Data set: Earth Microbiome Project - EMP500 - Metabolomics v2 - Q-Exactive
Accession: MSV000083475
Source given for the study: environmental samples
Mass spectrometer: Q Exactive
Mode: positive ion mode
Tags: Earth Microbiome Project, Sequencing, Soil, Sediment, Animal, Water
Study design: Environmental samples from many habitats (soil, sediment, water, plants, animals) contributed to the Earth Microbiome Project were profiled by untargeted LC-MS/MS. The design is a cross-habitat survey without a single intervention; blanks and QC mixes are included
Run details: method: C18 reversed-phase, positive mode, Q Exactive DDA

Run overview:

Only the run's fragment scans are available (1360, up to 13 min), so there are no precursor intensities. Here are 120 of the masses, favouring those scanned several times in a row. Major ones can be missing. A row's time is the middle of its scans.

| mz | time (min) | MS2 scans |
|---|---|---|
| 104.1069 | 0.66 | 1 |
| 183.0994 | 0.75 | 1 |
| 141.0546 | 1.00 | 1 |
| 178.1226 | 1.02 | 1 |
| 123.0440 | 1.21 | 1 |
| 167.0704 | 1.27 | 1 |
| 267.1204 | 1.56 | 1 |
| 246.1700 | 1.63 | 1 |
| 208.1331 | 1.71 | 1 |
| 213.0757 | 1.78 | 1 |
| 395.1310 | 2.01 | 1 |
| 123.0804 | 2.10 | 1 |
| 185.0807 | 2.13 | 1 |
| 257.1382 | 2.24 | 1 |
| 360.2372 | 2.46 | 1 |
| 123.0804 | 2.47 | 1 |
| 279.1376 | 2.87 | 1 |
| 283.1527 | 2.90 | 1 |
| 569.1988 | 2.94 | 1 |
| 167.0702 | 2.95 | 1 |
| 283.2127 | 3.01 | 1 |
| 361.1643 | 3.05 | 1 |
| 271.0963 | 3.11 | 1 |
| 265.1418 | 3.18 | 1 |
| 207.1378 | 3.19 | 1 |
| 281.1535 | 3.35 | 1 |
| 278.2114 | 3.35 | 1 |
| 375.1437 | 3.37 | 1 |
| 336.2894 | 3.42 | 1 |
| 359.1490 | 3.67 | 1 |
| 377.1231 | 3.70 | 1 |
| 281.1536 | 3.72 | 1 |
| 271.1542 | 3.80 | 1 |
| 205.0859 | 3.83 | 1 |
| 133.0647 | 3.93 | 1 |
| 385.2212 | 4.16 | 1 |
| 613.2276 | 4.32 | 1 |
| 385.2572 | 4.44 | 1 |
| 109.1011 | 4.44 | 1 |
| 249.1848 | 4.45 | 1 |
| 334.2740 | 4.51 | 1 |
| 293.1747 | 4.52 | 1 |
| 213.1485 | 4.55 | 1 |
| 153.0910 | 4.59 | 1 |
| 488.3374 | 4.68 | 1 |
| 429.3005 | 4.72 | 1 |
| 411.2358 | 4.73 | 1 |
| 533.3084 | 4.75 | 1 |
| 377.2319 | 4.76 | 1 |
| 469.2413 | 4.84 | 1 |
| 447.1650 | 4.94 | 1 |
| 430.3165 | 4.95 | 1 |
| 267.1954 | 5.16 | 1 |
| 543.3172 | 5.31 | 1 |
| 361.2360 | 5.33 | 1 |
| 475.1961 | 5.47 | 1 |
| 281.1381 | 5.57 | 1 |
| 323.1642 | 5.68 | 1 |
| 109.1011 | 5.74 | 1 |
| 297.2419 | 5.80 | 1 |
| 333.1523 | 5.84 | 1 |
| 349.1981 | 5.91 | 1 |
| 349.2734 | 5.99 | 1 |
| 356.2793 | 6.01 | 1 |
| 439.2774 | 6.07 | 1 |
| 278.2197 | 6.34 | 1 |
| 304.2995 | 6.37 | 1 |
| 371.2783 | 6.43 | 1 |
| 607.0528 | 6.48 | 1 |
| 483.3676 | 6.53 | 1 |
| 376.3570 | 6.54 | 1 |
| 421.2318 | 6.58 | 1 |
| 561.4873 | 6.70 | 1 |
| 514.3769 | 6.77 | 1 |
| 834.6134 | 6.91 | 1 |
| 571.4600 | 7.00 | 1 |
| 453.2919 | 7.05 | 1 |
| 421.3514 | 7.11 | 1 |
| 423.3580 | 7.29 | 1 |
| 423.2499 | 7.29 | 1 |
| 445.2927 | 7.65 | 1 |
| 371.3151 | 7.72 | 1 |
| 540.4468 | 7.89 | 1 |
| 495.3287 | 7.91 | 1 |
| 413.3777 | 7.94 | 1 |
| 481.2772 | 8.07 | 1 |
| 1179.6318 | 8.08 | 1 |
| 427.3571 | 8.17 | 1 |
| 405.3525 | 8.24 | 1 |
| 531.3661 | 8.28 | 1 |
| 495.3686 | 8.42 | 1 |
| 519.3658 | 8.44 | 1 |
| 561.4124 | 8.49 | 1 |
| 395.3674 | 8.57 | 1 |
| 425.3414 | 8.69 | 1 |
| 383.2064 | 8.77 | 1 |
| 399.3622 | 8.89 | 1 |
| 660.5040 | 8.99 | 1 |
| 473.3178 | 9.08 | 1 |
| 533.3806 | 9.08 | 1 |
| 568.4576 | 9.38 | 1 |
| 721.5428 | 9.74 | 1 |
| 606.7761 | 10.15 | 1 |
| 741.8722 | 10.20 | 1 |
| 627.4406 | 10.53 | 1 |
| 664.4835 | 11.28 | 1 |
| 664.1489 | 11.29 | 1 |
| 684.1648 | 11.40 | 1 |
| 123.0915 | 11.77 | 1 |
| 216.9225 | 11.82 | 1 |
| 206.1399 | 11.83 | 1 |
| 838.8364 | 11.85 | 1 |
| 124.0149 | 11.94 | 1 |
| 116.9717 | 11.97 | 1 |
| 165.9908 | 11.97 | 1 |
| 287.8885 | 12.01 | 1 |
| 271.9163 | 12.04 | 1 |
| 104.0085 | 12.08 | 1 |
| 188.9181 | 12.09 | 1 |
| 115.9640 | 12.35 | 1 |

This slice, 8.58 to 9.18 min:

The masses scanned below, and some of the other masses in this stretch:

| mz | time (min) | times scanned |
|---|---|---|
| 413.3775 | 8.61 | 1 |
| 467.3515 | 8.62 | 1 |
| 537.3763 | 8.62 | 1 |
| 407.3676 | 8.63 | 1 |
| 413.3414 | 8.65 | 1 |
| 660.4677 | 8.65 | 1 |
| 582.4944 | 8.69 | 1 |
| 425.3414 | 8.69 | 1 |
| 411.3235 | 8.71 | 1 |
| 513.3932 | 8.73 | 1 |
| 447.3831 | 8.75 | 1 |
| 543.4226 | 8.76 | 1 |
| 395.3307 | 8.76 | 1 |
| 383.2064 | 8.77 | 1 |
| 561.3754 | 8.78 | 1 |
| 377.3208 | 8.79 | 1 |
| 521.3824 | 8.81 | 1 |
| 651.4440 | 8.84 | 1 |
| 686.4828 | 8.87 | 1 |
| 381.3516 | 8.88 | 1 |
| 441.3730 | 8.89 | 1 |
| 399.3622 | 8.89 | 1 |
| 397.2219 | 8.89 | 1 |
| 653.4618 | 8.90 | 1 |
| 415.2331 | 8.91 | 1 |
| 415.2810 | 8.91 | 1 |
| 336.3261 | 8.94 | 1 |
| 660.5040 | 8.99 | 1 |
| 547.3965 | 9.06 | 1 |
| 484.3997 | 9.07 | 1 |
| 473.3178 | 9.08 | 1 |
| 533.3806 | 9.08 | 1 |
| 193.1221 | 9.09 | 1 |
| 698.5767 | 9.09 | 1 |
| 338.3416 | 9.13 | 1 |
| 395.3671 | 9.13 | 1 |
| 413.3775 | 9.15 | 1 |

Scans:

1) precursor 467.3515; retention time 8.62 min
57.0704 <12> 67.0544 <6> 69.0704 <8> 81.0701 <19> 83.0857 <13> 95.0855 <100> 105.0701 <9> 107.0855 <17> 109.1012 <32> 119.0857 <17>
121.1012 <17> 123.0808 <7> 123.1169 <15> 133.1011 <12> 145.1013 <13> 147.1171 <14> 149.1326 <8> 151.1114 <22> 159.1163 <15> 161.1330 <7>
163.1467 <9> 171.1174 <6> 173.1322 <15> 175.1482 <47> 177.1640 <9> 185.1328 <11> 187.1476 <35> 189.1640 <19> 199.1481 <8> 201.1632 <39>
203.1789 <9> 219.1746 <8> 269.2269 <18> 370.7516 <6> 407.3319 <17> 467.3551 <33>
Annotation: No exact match. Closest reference: methyl betulonate, C=C(C)C1CCC2(C(=O)OC)CCC3(C)C(CCC4C5(C)CCC(=O)C(C)(C)C5CCC43C)C12 ([M+H-H2O]+ 451.3571), shifted by +15.9949 (+O). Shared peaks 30, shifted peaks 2. Ion formula C31H47O3+. Likely change: an extra oxygen (hydroxylated or oxidized form). The scaffold is a hypothesis.
Peak assignments: m/z 467.3551 C31H47O3+ precursor; m/z 407.3319 C29H43O+ (C2H4O2 lost); m/z 219.1746 C15H23O+; m/z 203.1789 C15H23+; m/z 201.1632 C15H21+; m/z 199.1481 C15H19+; m/z 189.1640 C14H21+; m/z 187.1476 C14H19+; m/z 185.1328 C14H17+; m/z 177.1640 C13H21+; m/z 175.1482 C13H19+; m/z 173.1322 C13H17+; m/z 171.1174 C13H15+; m/z 161.1330 C12H17+; m/z 159.1163 C12H15+; m/z 151.1114 C10H15O+; m/z 149.1326 C11H17+; m/z 147.1171 C11H15+; m/z 145.1013 C11H13+; m/z 133.1011 C10H13+; m/z 123.1169 C9H15+; m/z 123.0808 C8H11O+; m/z 119.0857 C9H11+; m/z 109.1012 C8H13+; m/z 107.0855 C8H11+; m/z 105.0701 C8H9+; m/z 95.0855 C7H11+; m/z 83.0857 C6H11+; m/z 81.0701 C6H9+; m/z 69.0704 C5H9+; m/z 67.0544 C5H7+

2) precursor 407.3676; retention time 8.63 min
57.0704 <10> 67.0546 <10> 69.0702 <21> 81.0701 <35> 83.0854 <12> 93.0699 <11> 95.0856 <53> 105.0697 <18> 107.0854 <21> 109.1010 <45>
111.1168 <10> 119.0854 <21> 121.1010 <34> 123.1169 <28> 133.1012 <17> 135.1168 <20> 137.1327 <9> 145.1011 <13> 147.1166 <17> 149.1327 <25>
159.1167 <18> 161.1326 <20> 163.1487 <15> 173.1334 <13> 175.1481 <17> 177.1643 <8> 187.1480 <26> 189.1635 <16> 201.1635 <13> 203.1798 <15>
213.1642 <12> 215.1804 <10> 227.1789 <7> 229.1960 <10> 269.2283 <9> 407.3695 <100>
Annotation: The ion is C30H47+. Estimated probability 0.97.
Peak assignments: m/z 407.3695 C30H47+ precursor; m/z 227.1789 C17H23+ (C13H24 lost); m/z 213.1642 C16H21+ (C14H26 lost); m/z 203.1798 C15H23+; m/z 201.1635 C15H21+; m/z 189.1635 C14H21+; m/z 187.1480 C14H19+; m/z 177.1643 C13H21+; m/z 175.1481 C13H19+; m/z 173.1334 C13H17+; m/z 163.1487 C12H19+; m/z 161.1326 C12H17+; m/z 159.1167 C12H15+; m/z 149.1327 C11H17+; m/z 147.1166 C11H15+; m/z 145.1011 C11H13+; m/z 137.1327 C10H17+; m/z 135.1168 C10H15+; m/z 133.1012 C10H13+; m/z 123.1169 C9H15+; m/z 119.0854 C9H11+; m/z 111.1168 C8H15+; m/z 109.1010 C8H13+; m/z 107.0854 C8H11+; m/z 105.0697 C8H9+; m/z 95.0856 C7H11+; m/z 93.0699 C7H9+; m/z 83.0854 C6H11+; m/z 81.0701 C6H9+; m/z 69.0702 C5H9+; m/z 67.0546 C5H7+; m/z 57.0704 C4H9+

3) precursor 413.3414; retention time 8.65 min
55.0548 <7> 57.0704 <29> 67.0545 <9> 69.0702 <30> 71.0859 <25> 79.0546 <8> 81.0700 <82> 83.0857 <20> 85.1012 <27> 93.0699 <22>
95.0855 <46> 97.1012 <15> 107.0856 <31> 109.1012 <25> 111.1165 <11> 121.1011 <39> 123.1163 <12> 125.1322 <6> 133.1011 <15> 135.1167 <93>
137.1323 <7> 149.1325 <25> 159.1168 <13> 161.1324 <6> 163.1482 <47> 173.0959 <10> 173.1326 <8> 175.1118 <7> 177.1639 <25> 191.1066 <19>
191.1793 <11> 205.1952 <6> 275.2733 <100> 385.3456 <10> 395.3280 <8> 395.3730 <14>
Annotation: The ion is C28H45O2+. Estimated probability 0.96.
Peak assignments: m/z 385.3456 C27H45O+ (CO lost); m/z 275.2733 C20H35+ (C8H10O2 lost); m/z 205.1952 C15H25+; m/z 191.1793 C14H23+; m/z 191.1066 C12H15O2+; m/z 177.1639 C13H21+; m/z 175.1118 C12H15O+; m/z 173.1326 C13H17+; m/z 173.0959 C12H13O+; m/z 163.1482 C12H19+; m/z 161.1324 C12H17+; m/z 159.1168 C12H15+; m/z 149.1325 C11H17+; m/z 137.1323 C10H17+; m/z 135.1167 C10H15+; m/z 133.1011 C10H13+; m/z 125.1322 C9H17+; m/z 123.1163 C9H15+; m/z 111.1165 C8H15+; m/z 109.1012 C8H13+; m/z 107.0856 C8H11+; m/z 97.1012 C7H13+; m/z 95.0855 C7H11+; m/z 93.0699 C7H9+; m/z 85.1012 C6H13+; m/z 83.0857 C6H11+; m/z 81.0700 C6H9+; m/z 79.0546 C6H7+; m/z 71.0859 C5H11+; m/z 69.0702 C5H9+; m/z 67.0545 C5H7+; m/z 57.0704 C4H9+; m/z 55.0548 C4H7+

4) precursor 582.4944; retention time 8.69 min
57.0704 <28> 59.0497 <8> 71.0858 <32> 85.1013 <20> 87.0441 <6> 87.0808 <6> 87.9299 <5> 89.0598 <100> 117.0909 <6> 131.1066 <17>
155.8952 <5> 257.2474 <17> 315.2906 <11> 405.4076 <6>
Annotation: Tentatively CCCCCCCCCCCCCCCCCOCCOCCOCCOCCOCCOCCOCCO or a related isomer (C31H64O8, [M+NH4]+). Estimated probability 0.51. Likely class: Organooxygen compounds.
Peak assignments: m/z 405.4076 C28H53O+; m/z 257.2474 C16H33O2+; m/z 131.1066 C7H15O2+; m/z 117.0909 C6H13O2+; m/z 87.0808 C5H11O+; m/z 87.0441 C4H7O2+; m/z 85.1013 C6H13+; m/z 71.0858 C5H11+; m/z 59.0497 C3H7O+; m/z 57.0704 C4H9+

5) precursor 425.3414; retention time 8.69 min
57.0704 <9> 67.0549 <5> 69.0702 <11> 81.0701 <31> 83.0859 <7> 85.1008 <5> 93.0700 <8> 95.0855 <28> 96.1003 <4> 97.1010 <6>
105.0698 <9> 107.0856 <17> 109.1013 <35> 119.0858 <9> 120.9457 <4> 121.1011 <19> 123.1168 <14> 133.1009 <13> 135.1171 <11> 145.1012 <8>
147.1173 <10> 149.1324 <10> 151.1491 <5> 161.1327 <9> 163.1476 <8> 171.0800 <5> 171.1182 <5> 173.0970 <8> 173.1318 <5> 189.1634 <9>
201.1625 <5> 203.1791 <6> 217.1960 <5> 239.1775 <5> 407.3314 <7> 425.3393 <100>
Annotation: The ion is C29H45O2+. Estimated probability 0.90.
Peak assignments: m/z 425.3393 C29H45O2+ precursor; m/z 407.3314 C29H43O+ (H2O lost); m/z 203.1791 C15H23+; m/z 189.1634 C14H21+; m/z 173.1318 C13H17+; m/z 173.0970 C12H13O+; m/z 171.0800 C12H11O+; m/z 163.1476 C12H19+; m/z 161.1327 C12H17+; m/z 149.1324 C11H17+; m/z 147.1173 C11H15+; m/z 145.1012 C11H13+; m/z 135.1171 C10H15+; m/z 133.1009 C10H13+; m/z 123.1168 C9H15+; m/z 119.0858 C9H11+; m/z 109.1013 C8H13+; m/z 107.0856 C8H11+; m/z 105.0698 C8H9+; m/z 97.1010 C7H13+; m/z 95.0855 C7H11+; m/z 93.0700 C7H9+; m/z 85.1008 C6H13+; m/z 83.0859 C6H11+; m/z 81.0701 C6H9+; m/z 69.0702 C5H9+; m/z 67.0549 C5H7+; m/z 57.0704 C4H9+

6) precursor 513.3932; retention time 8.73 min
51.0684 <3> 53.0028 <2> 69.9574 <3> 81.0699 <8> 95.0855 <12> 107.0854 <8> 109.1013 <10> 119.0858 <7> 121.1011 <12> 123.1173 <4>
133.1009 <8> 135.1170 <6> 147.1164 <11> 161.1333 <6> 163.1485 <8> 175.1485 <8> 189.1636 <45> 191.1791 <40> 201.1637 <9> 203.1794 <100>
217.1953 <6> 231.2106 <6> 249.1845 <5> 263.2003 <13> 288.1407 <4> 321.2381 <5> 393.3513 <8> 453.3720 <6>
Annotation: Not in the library, but it fragments like Ursolic acid 3-acetate (CC(=O)OC1CCC2(C)C(CCC3(C)C2CC=C2C4C(C)C(C)CCC4(C(=O)O)CCC23C)C1(C)C) offset by +14.0157 = +CH2. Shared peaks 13, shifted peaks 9. Likely C33H52O4, observed as [M+H]+. Reads as one more CH2 (methylated form or homolog). The scaffold is a hypothesis.
Peak assignments: m/z 453.3720 C31H49O2+ (C2H4O2 lost); m/z 393.3513 C29H45+ (C4H8O4 lost); m/z 263.2003 C17H27O2+; m/z 249.1845 C16H25O2+; m/z 231.2106 C17H27+; m/z 217.1953 C16H25+; m/z 203.1794 C15H23+; m/z 201.1637 C15H21+; m/z 191.1791 C14H23+; m/z 189.1636 C14H21+; m/z 175.1485 C13H19+; m/z 163.1485 C12H19+; m/z 161.1333 C12H17+; m/z 147.1164 C11H15+; m/z 135.1170 C10H15+; m/z 133.1009 C10H13+; m/z 123.1173 C9H15+; m/z 119.0858 C9H11+; m/z 109.1013 C8H13+; m/z 107.0854 C8H11+; m/z 95.0855 C7H11+; m/z 81.0699 C6H9+

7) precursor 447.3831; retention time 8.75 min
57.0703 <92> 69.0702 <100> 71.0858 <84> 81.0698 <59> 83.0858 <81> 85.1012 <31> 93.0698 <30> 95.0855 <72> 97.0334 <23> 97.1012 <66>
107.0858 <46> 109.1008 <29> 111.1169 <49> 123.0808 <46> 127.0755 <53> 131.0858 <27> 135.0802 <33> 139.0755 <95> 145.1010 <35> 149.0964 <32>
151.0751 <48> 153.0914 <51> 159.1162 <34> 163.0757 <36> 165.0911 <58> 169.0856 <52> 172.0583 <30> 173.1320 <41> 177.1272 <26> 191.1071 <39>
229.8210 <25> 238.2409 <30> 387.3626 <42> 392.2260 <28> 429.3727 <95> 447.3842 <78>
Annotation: The ion is C29H51O3+. Estimated probability 0.99.
Peak assignments: m/z 447.3842 C29H51O3+ precursor; m/z 429.3727 C29H49O2+ (H2O lost); m/z 387.3626 C27H47O+ (C2H4O2 lost); m/z 191.1071 C12H15O2+; m/z 177.1272 C12H17O+; m/z 173.1320 C13H17+; m/z 169.0856 C9H13O3+; m/z 165.0911 C10H13O2+; m/z 163.0757 C10H11O2+; m/z 159.1162 C12H15+; m/z 153.0914 C9H13O2+; m/z 151.0751 C9H11O2+; m/z 149.0964 C10H13O+; m/z 145.1010 C11H13+; m/z 139.0755 C8H11O2+; m/z 135.0802 C9H11O+; m/z 131.0858 C10H11+; m/z 127.0755 C7H11O2+; m/z 123.0808 C8H11O+; m/z 111.1169 C8H15+; m/z 109.1008 C8H13+; m/z 107.0858 C8H11+; m/z 97.1012 C7H13+; m/z 95.0855 C7H11+; m/z 93.0698 C7H9+; m/z 85.1012 C6H13+; m/z 83.0858 C6H11+; m/z 81.0698 C6H9+; m/z 71.0858 C5H11+; m/z 69.0702 C5H9+; m/z 57.0703 C4H9+

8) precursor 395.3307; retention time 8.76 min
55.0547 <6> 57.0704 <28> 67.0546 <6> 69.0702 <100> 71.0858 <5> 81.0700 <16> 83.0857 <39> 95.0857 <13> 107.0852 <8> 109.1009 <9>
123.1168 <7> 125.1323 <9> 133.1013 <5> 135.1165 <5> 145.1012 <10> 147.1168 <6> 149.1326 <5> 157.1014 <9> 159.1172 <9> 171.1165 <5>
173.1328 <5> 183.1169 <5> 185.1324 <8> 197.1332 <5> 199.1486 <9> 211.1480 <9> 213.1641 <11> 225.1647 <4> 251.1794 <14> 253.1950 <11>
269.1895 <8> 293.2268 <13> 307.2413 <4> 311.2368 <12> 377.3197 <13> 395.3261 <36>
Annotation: C28H43O+; most likely C28H42O as [M+H]+. No structure assigned. Estimated probability 0.76. Likely class: Steroids and steroid derivatives.
Chance of each structure: CC(C)C(C)C=CC(C)C1CC=C2C3=C(CCC21C)C1(C)CCC(O)CC1=CC3 as [M+H]+ 0.18; Cerevisterol, CC(C)C(C)C=CC(C)C1CCC2C3=CC(O)C4(O)CC(O)CCC4(C)C3CCC21C as [M+H-2H2O]+ 0.14; not listed 0.68
Peak assignments: m/z 395.3261 C28H43O+ precursor; m/z 377.3197 C28H41+ (H2O lost); m/z 311.2368 C22H31O+ (C6H12 lost); m/z 307.2413 C23H31+ (C5H12O lost); m/z 293.2268 C22H29+ (C6H14O lost); m/z 269.1895 C19H25O+ (C9H18 lost); m/z 253.1950 C19H25+ (C9H18O lost); m/z 251.1794 C19H23+ (C9H20O lost); m/z 213.1641 C16H21+ (C12H22O lost); m/z 211.1480 C16H19+ (C12H24O lost); m/z 199.1486 C15H19+ (C13H24O lost); m/z 197.1332 C15H17+ (C13H26O lost); m/z 185.1324 C14H17+; m/z 183.1169 C14H15+; m/z 173.1328 C13H17+; m/z 171.1165 C13H15+; m/z 159.1172 C12H15+; m/z 157.1014 C12H13+; m/z 149.1326 C11H17+; m/z 147.1168 C11H15+; m/z 145.1012 C11H13+; m/z 135.1165 C10H15+; m/z 133.1013 C10H13+; m/z 125.1323 C9H17+; m/z 123.1168 C9H15+; m/z 109.1009 C8H13+; m/z 107.0852 C8H11+; m/z 95.0857 C7H11+; m/z 83.0857 C6H11+; m/z 81.0700 C6H9+; m/z 71.0858 C5H11+; m/z 69.0702 C5H9+; m/z 67.0546 C5H7+; m/z 57.0704 C4H9+; m/z 55.0547 C4H7+

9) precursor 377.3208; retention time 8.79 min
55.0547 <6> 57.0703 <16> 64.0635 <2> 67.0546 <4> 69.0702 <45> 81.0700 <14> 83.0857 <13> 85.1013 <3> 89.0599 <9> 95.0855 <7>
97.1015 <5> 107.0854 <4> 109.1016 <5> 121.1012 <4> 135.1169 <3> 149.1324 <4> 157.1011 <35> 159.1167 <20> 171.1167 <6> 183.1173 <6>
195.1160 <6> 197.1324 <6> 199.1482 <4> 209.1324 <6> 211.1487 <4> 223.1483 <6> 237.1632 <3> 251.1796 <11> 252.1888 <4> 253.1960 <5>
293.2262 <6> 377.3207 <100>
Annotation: Appears at about the same time as scan 8, and together they fit one molecule, C28H42O, as [M+H]+ there and [M+H-H2O]+ here. So this ion is probably C28H41+.
Chance of each structure for C28H44O2 [M+H-2H2O]+: CC1=C(C=CC2=CCCC3(C)C2CCC3C(C)C=CC(C)C(C)C)CC(O)CC1O 0.06; CC(C)C(C)C=CC(C)C1CCC2C3=C(CCC21C)C1(C)CCC(O)CC1(O)C=C3 (in silico) 0.05; not listed 0.89
Peak assignments: m/z 377.3207 C28H41+ precursor; m/z 293.2262 C22H29+ (C6H12 lost); m/z 251.1796 C19H23+ (C9H18 lost); m/z 237.1632 C18H21+ (C10H20 lost); m/z 223.1483 C17H19+ (C11H22 lost); m/z 211.1487 C16H19+ (C12H22 lost); m/z 209.1324 C16H17+ (C12H24 lost); m/z 199.1482 C15H19+ (C13H22 lost); m/z 197.1324 C15H17+ (C13H24 lost); m/z 195.1160 C15H15+ (C13H26 lost); m/z 183.1173 C14H15+ (C14H26 lost); m/z 171.1167 C13H15+; m/z 159.1167 C12H15+; m/z 157.1011 C12H13+; m/z 149.1324 C11H17+; m/z 135.1169 C10H15+; m/z 109.1016 C8H13+; m/z 107.0854 C8H11+; m/z 97.1015 C7H13+; m/z 95.0855 C7H11+; m/z 85.1013 C6H13+; m/z 83.0857 C6H11+; m/z 81.0700 C6H9+; m/z 69.0702 C5H9+; m/z 67.0546 C5H7+; m/z 57.0703 C4H9+; m/z 55.0547 C4H7+

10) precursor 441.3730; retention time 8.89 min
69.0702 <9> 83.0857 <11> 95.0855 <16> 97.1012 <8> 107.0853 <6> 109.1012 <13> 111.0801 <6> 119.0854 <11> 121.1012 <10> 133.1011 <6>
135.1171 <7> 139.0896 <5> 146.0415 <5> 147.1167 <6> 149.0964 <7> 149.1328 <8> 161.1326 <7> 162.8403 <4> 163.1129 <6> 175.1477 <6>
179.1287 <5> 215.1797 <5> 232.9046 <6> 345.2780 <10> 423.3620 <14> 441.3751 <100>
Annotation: The ion is C30H49O2+. Estimated probability 0.99.
Peak assignments: m/z 441.3751 C30H49O2+ precursor; m/z 423.3620 C30H47O+ (H2O lost); m/z 345.2780 C23H37O2+ (C7H12 lost); m/z 215.1797 C16H23+; m/z 175.1477 C13H19+; m/z 161.1326 C12H17+; m/z 149.1328 C11H17+; m/z 149.0964 C10H13O+; m/z 147.1167 C11H15+; m/z 135.1171 C10H15+; m/z 133.1011 C10H13+; m/z 119.0854 C9H11+; m/z 111.0801 C7H11O+; m/z 109.1012 C8H13+; m/z 107.0853 C8H11+; m/z 97.1012 C7H13+; m/z 95.0855 C7H11+; m/z 83.0857 C6H11+; m/z 69.0702 C5H9+

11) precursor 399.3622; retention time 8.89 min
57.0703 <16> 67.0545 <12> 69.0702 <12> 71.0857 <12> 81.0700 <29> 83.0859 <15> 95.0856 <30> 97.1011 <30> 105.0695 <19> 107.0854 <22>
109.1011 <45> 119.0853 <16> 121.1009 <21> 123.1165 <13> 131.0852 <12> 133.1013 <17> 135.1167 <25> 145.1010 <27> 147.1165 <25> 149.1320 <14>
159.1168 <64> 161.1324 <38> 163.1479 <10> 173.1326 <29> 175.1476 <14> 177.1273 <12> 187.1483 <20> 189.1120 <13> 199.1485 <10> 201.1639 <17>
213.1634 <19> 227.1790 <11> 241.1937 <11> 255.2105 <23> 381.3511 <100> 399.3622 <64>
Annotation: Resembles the [M+H-H2O]+ spectrum of 7alpha-Hydroxycholesterol (CC(C)CCCC(C)C1CCC2C3C(O)C=C4CC(O)CCC4(C)C3CCC12C, m/z 385.3465); the precursor differs by +CH2. 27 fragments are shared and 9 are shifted. That gives C28H47O+. Probably one more CH2 (methylated form or homolog); the site is not known.
Peak assignments: m/z 399.3622 C28H47O+ precursor; m/z 381.3511 C28H45+ (H2O lost); m/z 255.2105 C19H27+ (C9H20O lost); m/z 227.1790 C17H23+ (C11H24O lost); m/z 213.1634 C16H21+ (C12H26O lost); m/z 201.1639 C15H21+ (C13H26O lost); m/z 199.1485 C15H19+; m/z 187.1483 C14H19+; m/z 177.1273 C12H17O+; m/z 175.1476 C13H19+; m/z 173.1326 C13H17+; m/z 163.1479 C12H19+; m/z 161.1324 C12H17+; m/z 159.1168 C12H15+; m/z 149.1320 C11H17+; m/z 147.1165 C11H15+; m/z 145.1010 C11H13+; m/z 135.1167 C10H15+; m/z 133.1013 C10H13+; m/z 131.0852 C10H11+; m/z 123.1165 C9H15+; m/z 119.0853 C9H11+; m/z 109.1011 C8H13+; m/z 107.0854 C8H11+; m/z 105.0695 C8H9+; m/z 97.1011 C7H13+; m/z 95.0856 C7H11+; m/z 83.0859 C6H11+; m/z 81.0700 C6H9+; m/z 71.0857 C5H11+; m/z 69.0702 C5H9+; m/z 67.0545 C5H7+; m/z 57.0703 C4H9+

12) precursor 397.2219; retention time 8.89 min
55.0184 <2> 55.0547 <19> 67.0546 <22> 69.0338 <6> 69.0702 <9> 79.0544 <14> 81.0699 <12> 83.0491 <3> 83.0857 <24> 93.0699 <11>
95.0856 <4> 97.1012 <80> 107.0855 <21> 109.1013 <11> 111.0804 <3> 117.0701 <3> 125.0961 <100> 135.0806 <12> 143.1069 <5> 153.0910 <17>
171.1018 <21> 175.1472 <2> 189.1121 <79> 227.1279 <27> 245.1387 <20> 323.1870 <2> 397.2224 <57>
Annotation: The ion is C21H33O7+. Another ion of the same compound would help confirm this. Estimated probability 0.91.
Peak assignments: m/z 397.2224 C21H33O7+ precursor; m/z 245.1387 C12H21O5+ (C9H12O2 lost); m/z 227.1279 C12H19O4+ (C9H14O3 lost); m/z 189.1121 C9H17O4+; m/z 171.1018 C9H15O3+; m/z 153.0910 C9H13O2+; m/z 143.1069 C8H15O2+; m/z 135.0806 C9H11O+; m/z 125.0961 C8H13O+; m/z 109.1013 C8H13+; m/z 107.0855 C8H11+; m/z 97.1012 C7H13+; m/z 95.0856 C7H11+; m/z 93.0699 C7H9+; m/z 83.0857 C6H11+; m/z 81.0699 C6H9+; m/z 79.0544 C6H7+; m/z 69.0702 C5H9+; m/z 69.0338 C4H5O+; m/z 67.0546 C5H7+; m/z 55.0547 C4H7+

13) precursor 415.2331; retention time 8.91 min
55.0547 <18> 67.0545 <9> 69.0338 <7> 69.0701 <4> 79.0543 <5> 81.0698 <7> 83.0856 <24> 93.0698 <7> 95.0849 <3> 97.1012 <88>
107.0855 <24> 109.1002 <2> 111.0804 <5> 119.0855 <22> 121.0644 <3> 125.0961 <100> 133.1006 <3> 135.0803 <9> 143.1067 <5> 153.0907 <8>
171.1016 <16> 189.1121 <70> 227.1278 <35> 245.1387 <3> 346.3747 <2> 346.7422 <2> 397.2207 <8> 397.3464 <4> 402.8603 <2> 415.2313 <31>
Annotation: The ion is C21H35O8+. Estimated probability 0.94.
Peak assignments: m/z 415.2313 C21H35O8+ precursor; m/z 397.2207 C21H33O7+ (H2O lost); m/z 227.1278 C12H19O4+ (C9H16O4 lost); m/z 189.1121 C9H17O4+; m/z 171.1016 C9H15O3+; m/z 153.0907 C9H13O2+; m/z 143.1067 C8H15O2+; m/z 135.0803 C9H11O+; m/z 125.0961 C8H13O+; m/z 119.0855 C9H11+; m/z 111.0804 C7H11O+; m/z 107.0855 C8H11+; m/z 97.1012 C7H13+; m/z 93.0698 C7H9+; m/z 83.0856 C6H11+; m/z 81.0698 C6H9+; m/z 79.0543 C6H7+; m/z 69.0701 C5H9+; m/z 69.0338 C4H5O+; m/z 67.0545 C5H7+; m/z 55.0547 C4H7+

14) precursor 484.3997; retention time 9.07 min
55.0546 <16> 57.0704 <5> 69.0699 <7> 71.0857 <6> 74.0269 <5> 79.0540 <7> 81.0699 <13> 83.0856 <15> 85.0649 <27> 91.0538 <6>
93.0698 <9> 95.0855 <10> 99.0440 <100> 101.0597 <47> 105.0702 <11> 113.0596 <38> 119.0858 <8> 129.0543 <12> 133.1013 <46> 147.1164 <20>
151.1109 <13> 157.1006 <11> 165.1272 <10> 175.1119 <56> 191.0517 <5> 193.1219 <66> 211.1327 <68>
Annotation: The ion is C28H54NO5+. Estimated probability 0.96.
Peak assignments: m/z 211.1327 C12H19O3+; m/z 193.1219 C12H17O2+; m/z 175.1119 C12H15O+; m/z 165.1272 C11H17O+; m/z 157.1006 C12H13+; m/z 151.1109 C10H15O+; m/z 147.1164 C11H15+; m/z 133.1013 C10H13+; m/z 129.0543 C6H9O3+; m/z 119.0858 C9H11+; m/z 113.0596 C6H9O2+; m/z 105.0702 C8H9+; m/z 101.0597 C5H9O2+; m/z 99.0440 C5H7O2+; m/z 95.0855 C7H11+; m/z 93.0698 C7H9+; m/z 91.0538 C7H7+; m/z 85.0649 C5H9O+; m/z 83.0856 C6H11+; m/z 81.0699 C6H9+; m/z 79.0540 C6H7+; m/z 71.0857 C5H11+; m/z 69.0699 C5H9+; m/z 57.0704 C4H9+; m/z 55.0546 C4H7+

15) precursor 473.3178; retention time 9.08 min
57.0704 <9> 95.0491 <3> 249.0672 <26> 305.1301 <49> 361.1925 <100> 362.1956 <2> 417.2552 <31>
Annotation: C29H46O3P+; most likely C29H45O3P as [M+H]+. No structure assigned. Estimated probability 0.93. Likely class: Benzene and substituted derivatives.
Chance of each structure for C29H45O3P [M+H]+: CC(C)(C)c1ccc(OP(C)(=O)Oc2ccc(C(C)(C)C)cc2C(C)(C)C)c(C(C)(C)C)c1 0.25; bis(2,4-ditert-butylphenyl) methyl phosphite, COP(Oc1ccc(C(C)(C)C)cc1C(C)(C)C)Oc1ccc(C(C)(C)C)cc1C(C)(C)C 0.14; Cc1cc(C(C)(C)C)c(OP(O)Oc2ccc(C(C)(C)C)cc2C(C)(C)C)c(C(C)(C)C)c1 0.11; not listed 0.50
Peak assignments: m/z 417.2552 C25H38O3P+ (C4H8 lost); m/z 361.1925 C21H30O3P+ (C8H16 lost); m/z 305.1301 C17H22O3P+ (C12H24 lost); m/z 249.0672 C13H14O3P+; m/z 57.0704 C4H9+

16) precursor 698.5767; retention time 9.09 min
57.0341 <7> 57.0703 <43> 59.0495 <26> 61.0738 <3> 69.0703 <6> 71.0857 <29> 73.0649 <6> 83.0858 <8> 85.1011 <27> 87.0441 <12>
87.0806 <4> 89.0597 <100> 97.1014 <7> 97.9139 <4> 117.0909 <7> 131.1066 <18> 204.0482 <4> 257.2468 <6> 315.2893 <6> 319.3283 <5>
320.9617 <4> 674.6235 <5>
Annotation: Tentatively CCCCCCCCCCCCCCOCC(C)OCC(C)OCC(C)OCC(C)OCC(C)OCCOCCOCCOCCO or a related isomer (C37H76O10, [M+NH4]+). Estimated probability 0.52. Likely class: Organooxygen compounds.
Peak assignments: m/z 315.2893 C19H39O3+; m/z 257.2468 C16H33O2+; m/z 131.1066 C7H15O2+; m/z 117.0909 C6H13O2+; m/z 97.1014 C7H13+; m/z 87.0806 C5H11O+; m/z 87.0441 C4H7O2+; m/z 85.1011 C6H13+; m/z 83.0858 C6H11+; m/z 73.0649 C4H9O+; m/z 71.0857 C5H11+; m/z 69.0703 C5H9+; m/z 59.0495 C3H7O+; m/z 57.0703 C4H9+; m/z 57.0341 C3H5O+

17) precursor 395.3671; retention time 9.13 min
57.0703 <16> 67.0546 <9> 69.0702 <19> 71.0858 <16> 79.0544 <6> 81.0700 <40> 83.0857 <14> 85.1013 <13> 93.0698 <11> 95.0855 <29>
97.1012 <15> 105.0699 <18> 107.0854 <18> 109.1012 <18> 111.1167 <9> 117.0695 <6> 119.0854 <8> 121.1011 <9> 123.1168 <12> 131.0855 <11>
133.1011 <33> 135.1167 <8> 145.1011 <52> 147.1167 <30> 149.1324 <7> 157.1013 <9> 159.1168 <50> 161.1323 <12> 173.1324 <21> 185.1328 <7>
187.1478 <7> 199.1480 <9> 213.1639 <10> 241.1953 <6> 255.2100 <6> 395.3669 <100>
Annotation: The ion is C29H47+. Estimated probability 0.99. Likely class: Steroids and steroid derivatives.
Peak assignments: m/z 395.3669 C29H47+ precursor; m/z 255.2100 C19H27+ (C10H20 lost); m/z 241.1953 C18H25+ (C11H22 lost); m/z 213.1639 C16H21+ (C13H26 lost); m/z 199.1480 C15H19+ (C14H28 lost); m/z 187.1478 C14H19+; m/z 185.1328 C14H17+; m/z 173.1324 C13H17+; m/z 161.1323 C12H17+; m/z 159.1168 C12H15+; m/z 157.1013 C12H13+; m/z 149.1324 C11H17+; m/z 147.1167 C11H15+; m/z 145.1011 C11H13+; m/z 135.1167 C10H15+; m/z 133.1011 C10H13+; m/z 131.0855 C10H11+; m/z 123.1168 C9H15+; m/z 119.0854 C9H11+; m/z 117.0695 C9H9+; m/z 111.1167 C8H15+; m/z 109.1012 C8H13+; m/z 107.0854 C8H11+; m/z 105.0699 C8H9+; m/z 97.1012 C7H13+; m/z 95.0855 C7H11+; m/z 93.0698 C7H9+; m/z 85.1013 C6H13+; m/z 83.0857 C6H11+; m/z 81.0700 C6H9+; m/z 79.0544 C6H7+; m/z 71.0858 C5H11+; m/z 69.0702 C5H9+; m/z 67.0546 C5H7+; m/z 57.0703 C4H9+

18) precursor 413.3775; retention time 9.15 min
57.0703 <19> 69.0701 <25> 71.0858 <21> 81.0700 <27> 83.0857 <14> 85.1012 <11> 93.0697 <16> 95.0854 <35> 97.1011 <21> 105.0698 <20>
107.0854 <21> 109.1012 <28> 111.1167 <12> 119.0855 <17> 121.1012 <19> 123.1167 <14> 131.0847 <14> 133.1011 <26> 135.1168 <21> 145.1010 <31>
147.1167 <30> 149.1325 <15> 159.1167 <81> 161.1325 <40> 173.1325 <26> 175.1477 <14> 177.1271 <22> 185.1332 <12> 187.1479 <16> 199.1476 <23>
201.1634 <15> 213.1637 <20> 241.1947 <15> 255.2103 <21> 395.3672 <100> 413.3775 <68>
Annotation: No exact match. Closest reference: 7alpha-Hydroxycholesterol, CC(C)CCCC(C)C1CCC2C3C(O)C=C4CC(O)CCC4(C)C3CCC12C ([M+H-H2O]+ 385.3465), shifted by +28.0313 (+C2H4). (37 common, 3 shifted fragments) Ion formula C29H49O+.
Peak assignments: m/z 413.3775 C29H49O+ precursor; m/z 395.3672 C29H47+ (H2O lost); m/z 255.2103 C19H27+ (C10H22O lost); m/z 241.1947 C18H25+ (C11H24O lost); m/z 213.1637 C16H21+; m/z 201.1634 C15H21+; m/z 199.1476 C15H19+; m/z 187.1479 C14H19+; m/z 185.1332 C14H17+; m/z 177.1271 C12H17O+; m/z 175.1477 C13H19+; m/z 173.1325 C13H17+; m/z 161.1325 C12H17+; m/z 159.1167 C12H15+; m/z 149.1325 C11H17+; m/z 147.1167 C11H15+; m/z 145.1010 C11H13+; m/z 135.1168 C10H15+; m/z 133.1011 C10H13+; m/z 131.0847 C10H11+; m/z 123.1167 C9H15+; m/z 119.0855 C9H11+; m/z 111.1167 C8H15+; m/z 109.1012 C8H13+; m/z 107.0854 C8H11+; m/z 105.0698 C8H9+; m/z 97.1011 C7H13+; m/z 95.0854 C7H11+; m/z 93.0697 C7H9+; m/z 85.1012 C6H13+; m/z 83.0857 C6H11+; m/z 81.0700 C6H9+; m/z 71.0858 C5H11+; m/z 69.0701 C5H9+; m/z 57.0703 C4H9+

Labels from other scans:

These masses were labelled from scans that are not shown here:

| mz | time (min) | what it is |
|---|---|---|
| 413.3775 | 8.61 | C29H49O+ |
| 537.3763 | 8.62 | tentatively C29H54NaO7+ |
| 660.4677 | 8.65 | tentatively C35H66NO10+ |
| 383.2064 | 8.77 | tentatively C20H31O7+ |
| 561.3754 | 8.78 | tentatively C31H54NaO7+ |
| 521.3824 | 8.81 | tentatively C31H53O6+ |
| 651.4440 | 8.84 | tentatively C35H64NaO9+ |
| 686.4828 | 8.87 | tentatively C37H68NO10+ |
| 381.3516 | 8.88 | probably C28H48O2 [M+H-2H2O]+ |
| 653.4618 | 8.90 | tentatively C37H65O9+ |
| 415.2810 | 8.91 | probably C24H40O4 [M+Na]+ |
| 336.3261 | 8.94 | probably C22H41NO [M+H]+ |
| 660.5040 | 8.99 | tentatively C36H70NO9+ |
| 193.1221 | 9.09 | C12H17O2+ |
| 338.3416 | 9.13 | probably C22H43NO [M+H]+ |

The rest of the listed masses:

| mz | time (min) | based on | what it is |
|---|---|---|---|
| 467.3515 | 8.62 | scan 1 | C31H47O3+ |
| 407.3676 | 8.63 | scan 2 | C30H47+ |
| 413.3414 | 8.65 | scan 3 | C28H45O2+ |
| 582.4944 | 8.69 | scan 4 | tentatively CCCCCCCCCCCCCCCCCOCCOCCOCCOCCOCCOCCOCCO or an isomer, C31H64O8 [M+NH4]+, usually a lab contaminant |
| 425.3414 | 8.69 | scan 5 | C29H45O2+ |
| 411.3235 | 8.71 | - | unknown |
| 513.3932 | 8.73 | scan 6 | probably C33H52O4 [M+H]+ |
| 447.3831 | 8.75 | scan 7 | C29H51O3+ |
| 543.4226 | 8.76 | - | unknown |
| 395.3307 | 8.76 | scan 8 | probably C28H42O [M+H]+ |
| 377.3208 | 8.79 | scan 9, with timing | probably [M+H-H2O]+ of the molecule that gives 395.3307 (C28H42O) |
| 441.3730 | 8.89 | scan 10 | C30H49O2+ |
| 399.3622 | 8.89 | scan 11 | C28H47O+ |
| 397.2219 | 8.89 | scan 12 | probably C21H33O7+ |
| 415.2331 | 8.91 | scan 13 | C21H35O8+ |
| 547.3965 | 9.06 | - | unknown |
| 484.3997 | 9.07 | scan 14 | C28H54NO5+ |
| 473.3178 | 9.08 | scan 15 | probably C29H45O3P [M+H]+ |
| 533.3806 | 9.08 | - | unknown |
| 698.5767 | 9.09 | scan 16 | tentatively CCCCCCCCCCCCCCOCC(C)OCC(C)OCC(C)OCC(C)OCC(C)OCCOCCOCCOCCO or an isomer, C37H76O10 [M+NH4]+, usually a lab contaminant |
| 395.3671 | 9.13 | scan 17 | C29H47+ |
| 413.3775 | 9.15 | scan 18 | C29H49O+ |

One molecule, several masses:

- At 8.76 min, 2 masses probably come from one molecule, C28H42O: 395.3307 [M+H]+ and 377.3208 [M+H-H2O]+.